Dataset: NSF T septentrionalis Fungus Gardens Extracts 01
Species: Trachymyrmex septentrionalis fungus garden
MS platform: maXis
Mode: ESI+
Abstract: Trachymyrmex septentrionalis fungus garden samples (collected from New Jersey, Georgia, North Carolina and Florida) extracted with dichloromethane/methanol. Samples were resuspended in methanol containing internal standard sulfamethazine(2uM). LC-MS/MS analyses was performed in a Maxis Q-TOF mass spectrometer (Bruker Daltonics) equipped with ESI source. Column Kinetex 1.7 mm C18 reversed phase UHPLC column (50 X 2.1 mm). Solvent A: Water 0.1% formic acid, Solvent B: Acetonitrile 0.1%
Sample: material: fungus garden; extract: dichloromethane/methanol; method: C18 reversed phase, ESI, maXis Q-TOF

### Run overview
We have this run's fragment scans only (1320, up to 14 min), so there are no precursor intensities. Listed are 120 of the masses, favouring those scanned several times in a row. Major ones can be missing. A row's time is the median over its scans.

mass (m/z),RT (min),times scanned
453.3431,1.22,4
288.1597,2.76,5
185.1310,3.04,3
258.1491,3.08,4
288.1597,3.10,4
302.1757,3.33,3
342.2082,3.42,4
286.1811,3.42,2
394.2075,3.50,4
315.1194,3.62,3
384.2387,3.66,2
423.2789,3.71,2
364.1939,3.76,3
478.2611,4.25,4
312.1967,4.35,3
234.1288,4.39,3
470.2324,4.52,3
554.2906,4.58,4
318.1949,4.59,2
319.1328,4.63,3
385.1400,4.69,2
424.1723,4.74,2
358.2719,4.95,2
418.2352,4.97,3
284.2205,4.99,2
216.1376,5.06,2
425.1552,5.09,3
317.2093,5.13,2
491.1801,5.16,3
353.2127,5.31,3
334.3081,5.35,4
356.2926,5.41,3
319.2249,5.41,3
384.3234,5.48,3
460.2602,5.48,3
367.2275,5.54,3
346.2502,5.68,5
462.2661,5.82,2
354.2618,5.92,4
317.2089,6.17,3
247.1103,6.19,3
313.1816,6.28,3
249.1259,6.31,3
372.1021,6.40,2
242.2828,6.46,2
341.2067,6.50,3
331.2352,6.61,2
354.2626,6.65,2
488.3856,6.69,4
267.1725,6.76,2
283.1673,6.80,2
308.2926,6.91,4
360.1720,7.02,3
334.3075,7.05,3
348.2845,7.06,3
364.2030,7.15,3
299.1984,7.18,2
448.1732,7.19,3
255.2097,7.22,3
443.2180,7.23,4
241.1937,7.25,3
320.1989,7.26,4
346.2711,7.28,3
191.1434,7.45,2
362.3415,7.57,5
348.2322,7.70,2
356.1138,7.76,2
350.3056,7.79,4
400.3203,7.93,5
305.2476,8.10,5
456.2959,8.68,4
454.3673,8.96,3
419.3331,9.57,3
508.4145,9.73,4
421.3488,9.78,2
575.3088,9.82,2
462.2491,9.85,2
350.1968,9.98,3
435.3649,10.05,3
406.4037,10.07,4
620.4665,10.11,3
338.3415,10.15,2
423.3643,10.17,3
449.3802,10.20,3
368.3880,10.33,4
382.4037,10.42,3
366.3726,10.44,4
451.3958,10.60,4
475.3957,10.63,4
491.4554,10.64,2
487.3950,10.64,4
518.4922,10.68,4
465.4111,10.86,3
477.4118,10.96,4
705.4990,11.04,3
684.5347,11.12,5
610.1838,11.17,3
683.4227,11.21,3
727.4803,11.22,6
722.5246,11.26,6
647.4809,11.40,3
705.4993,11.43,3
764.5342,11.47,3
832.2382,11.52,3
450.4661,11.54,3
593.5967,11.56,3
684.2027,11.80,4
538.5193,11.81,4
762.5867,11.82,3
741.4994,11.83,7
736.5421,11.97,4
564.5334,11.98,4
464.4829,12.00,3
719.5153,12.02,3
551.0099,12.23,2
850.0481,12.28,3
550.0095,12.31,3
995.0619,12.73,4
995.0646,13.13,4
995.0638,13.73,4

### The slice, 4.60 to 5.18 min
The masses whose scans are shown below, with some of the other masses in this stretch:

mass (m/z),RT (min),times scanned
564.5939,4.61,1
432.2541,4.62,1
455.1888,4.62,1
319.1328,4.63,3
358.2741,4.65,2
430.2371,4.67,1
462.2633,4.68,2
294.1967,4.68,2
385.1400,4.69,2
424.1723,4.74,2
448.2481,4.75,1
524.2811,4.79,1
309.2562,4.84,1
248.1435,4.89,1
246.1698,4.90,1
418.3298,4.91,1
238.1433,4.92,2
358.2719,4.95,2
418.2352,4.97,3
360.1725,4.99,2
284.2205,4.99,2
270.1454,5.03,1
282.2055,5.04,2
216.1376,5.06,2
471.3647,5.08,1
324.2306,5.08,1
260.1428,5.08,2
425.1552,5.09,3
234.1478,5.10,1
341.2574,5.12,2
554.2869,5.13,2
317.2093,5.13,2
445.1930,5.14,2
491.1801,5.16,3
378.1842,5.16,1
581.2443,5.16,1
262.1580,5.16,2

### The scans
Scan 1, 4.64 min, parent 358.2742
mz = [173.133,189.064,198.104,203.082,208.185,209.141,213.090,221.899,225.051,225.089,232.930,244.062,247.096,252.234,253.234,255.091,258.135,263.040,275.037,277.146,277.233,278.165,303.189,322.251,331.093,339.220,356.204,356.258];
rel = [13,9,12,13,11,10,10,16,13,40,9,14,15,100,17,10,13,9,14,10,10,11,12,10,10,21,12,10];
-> Ion formula probably C23H36NO2+. A better scan would help confirm this. Much of the strong signal is not assigned to this ion.

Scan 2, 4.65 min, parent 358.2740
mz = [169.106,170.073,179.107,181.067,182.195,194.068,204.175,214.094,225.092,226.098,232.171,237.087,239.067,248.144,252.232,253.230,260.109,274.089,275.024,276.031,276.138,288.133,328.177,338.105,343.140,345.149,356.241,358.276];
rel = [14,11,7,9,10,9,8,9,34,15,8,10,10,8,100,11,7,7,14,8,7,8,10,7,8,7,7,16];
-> Ion formula probably C23H36NO2+. Confidence 0.60.
Assigned peaks: 358.276: C23H36NO2+ (precursor) | 252.232: C16H30NO+ | 204.175: C14H22N+ | 179.107: C11H15O2+ | 170.073: C12H10O+•

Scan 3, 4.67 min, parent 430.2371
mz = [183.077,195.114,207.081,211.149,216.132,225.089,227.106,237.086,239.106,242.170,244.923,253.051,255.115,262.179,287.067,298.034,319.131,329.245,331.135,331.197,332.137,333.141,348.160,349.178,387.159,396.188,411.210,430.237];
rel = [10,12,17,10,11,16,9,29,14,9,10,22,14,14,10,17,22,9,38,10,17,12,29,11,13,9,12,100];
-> Ion formula probably C28H32NO3+. This ion alone may not settle the call.

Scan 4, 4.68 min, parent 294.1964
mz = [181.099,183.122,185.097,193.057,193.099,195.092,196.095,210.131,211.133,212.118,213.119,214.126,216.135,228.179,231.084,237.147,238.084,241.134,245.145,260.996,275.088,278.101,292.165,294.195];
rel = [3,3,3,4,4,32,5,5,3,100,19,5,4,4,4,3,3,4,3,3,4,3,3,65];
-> Tentative formulas, best first: C19H24N3+, score 0.14. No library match.

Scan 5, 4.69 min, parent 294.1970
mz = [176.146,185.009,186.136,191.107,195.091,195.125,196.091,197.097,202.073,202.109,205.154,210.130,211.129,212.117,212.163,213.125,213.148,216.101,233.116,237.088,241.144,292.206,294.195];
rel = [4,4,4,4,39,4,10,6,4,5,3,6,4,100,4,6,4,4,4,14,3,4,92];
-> Ion formula C19H24N3+; adduct and structure open. A better scan would help confirm this. Confidence 0.90.
Assigned peaks: 294.195: C19H24N3+ (precursor) | 212.117: C13H14N3+ | 195.091: C13H11N2+

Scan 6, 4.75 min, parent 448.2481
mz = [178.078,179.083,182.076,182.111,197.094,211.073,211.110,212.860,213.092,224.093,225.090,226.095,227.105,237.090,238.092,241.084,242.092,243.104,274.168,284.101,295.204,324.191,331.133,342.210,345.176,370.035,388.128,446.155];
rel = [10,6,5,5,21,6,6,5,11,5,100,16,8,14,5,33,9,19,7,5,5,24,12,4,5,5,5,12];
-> Ion formula probably C28H34NO4+. Confidence 0.57.
Assigned peaks: 331.133: C22H19O3+ | 295.204: C21H27O+ | 243.104: C18H13N+• | 237.090: C16H13O2+ | 227.105: C15H15O2+ | 225.090: C15H13O2+ | 224.093: C11H14NO4+ | 213.092: C14H13O2+

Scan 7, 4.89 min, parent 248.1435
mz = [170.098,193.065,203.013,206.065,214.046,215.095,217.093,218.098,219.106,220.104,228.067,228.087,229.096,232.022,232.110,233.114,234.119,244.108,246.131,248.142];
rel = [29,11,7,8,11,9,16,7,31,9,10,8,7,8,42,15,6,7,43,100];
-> Ion formula probably C18H18N+. A better scan would help confirm this.

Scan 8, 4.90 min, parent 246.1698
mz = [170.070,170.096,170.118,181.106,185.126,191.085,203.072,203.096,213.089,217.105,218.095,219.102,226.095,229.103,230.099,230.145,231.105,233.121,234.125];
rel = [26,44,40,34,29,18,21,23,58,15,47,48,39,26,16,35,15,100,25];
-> Formula: undetermined. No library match.

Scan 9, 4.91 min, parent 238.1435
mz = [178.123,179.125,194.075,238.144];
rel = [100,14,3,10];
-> Ion C13H20NO3+, likely [M+H]+ of C13H19NO3; structure open. Confidence 0.74.
Assigned peaks: 238.144: C13H20NO3+ (precursor) | 178.123: C11H16NO+

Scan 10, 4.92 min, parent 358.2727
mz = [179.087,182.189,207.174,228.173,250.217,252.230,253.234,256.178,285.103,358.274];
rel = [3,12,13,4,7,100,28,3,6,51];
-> Ion formula probably C23H36NO2+. A better scan would help confirm this.

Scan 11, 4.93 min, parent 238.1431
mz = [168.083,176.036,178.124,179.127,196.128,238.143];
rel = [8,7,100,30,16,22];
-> Ion formula C13H20NO3+; adduct and structure open. A better scan would help confirm this.

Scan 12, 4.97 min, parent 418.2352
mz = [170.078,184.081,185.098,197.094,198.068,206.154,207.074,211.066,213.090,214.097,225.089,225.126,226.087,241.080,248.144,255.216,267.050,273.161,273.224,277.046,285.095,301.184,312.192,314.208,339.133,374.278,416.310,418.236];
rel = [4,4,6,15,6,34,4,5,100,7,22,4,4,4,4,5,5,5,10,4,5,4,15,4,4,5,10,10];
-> Ion formula probably C27H32NO3+. A better scan would help confirm this.

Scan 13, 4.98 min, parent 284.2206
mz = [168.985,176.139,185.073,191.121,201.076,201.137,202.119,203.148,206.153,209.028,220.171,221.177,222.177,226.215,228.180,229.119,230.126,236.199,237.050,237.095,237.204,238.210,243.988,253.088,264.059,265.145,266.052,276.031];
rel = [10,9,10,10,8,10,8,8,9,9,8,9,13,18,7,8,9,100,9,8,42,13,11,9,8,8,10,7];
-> Ion formula probably C16H30NO3+. A better scan would help confirm this.

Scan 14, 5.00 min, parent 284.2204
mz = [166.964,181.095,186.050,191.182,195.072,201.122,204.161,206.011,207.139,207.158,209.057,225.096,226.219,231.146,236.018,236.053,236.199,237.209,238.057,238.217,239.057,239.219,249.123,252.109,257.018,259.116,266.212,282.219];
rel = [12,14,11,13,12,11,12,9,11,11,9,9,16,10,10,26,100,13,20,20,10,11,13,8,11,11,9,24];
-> Ion formula probably C16H30NO3+. A better scan would help confirm this.

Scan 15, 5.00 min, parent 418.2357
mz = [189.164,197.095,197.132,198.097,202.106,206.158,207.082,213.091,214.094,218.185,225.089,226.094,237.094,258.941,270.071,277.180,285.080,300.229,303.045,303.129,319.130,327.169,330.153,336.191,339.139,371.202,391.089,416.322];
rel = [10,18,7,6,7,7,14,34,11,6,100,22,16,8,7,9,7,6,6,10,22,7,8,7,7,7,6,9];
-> Ion formula probably C27H32NO3+. A better scan would help confirm this.

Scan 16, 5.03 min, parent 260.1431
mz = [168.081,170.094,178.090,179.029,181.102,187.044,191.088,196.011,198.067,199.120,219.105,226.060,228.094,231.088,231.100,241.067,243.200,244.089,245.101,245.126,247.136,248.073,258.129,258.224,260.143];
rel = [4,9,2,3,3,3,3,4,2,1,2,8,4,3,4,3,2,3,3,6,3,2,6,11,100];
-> Ion formula C19H18N+; adduct and structure open. A better scan would help confirm this.

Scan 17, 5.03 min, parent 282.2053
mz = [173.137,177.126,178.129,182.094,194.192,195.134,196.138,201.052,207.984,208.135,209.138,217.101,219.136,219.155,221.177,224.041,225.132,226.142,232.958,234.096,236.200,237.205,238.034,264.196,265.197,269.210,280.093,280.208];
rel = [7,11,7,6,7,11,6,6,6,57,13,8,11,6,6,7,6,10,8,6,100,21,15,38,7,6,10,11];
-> Ion formula probably C16H28NO3+.

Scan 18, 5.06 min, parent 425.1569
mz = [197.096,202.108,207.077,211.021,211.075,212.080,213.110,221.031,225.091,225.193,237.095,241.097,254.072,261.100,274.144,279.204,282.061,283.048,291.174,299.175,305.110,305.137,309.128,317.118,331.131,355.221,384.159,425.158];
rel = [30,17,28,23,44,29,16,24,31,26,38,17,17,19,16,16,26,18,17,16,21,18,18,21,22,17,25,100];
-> Ion formula probably C22H26NaO7+. A better scan would help confirm this.

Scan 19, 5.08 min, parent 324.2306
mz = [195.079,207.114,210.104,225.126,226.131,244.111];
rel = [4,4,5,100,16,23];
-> Ion formula probably C22H30NO+. A better scan would help confirm this. Confidence 0.70.
Assigned peaks: 225.126: C16H17O+

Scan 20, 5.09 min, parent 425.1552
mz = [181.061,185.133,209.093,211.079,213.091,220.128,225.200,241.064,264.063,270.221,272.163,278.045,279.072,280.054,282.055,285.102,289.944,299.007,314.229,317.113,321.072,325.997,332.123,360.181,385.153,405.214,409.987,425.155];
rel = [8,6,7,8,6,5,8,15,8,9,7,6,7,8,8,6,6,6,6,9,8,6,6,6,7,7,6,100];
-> Ion formula probably C22H26NaO7+. A better scan would help confirm this.

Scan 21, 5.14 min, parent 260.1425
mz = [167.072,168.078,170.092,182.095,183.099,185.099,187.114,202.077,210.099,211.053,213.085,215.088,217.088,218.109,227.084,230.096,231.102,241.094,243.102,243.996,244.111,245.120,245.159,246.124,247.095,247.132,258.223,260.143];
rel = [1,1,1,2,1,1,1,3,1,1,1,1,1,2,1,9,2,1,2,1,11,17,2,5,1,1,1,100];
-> Losses from the precursor: C6H6 to 182.095. Tentative formulas, best first: C11H22N3O2S+, score 0.09. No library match.

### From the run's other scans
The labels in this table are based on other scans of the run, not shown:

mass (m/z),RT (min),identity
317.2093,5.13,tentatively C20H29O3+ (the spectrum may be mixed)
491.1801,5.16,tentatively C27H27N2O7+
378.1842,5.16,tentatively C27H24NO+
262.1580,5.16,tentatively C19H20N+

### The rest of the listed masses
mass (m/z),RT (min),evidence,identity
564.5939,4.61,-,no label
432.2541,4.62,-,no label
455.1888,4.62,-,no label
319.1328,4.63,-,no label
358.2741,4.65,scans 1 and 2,tentatively C23H36NO2+ (the spectrum may be mixed)
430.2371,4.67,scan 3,tentatively C28H32NO3+
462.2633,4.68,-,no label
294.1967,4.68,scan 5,probably C19H24N3+
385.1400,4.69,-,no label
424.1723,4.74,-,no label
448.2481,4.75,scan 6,tentatively C28H34NO4+
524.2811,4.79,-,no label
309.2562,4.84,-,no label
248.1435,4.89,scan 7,tentatively C18H18N+
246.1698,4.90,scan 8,no label
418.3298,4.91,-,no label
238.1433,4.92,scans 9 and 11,probably C13H19NO3 [M+H]+
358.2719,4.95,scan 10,tentatively C23H36NO2+
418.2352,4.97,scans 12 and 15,tentatively C27H32NO3+
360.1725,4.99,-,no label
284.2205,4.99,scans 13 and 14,tentatively C16H30NO3+
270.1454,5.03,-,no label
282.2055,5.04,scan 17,tentatively C16H28NO3+
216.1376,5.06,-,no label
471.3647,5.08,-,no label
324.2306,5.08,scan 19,tentatively C22H30NO+
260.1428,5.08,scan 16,probably C19H18N+
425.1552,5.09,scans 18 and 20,tentatively C22H26NaO7+
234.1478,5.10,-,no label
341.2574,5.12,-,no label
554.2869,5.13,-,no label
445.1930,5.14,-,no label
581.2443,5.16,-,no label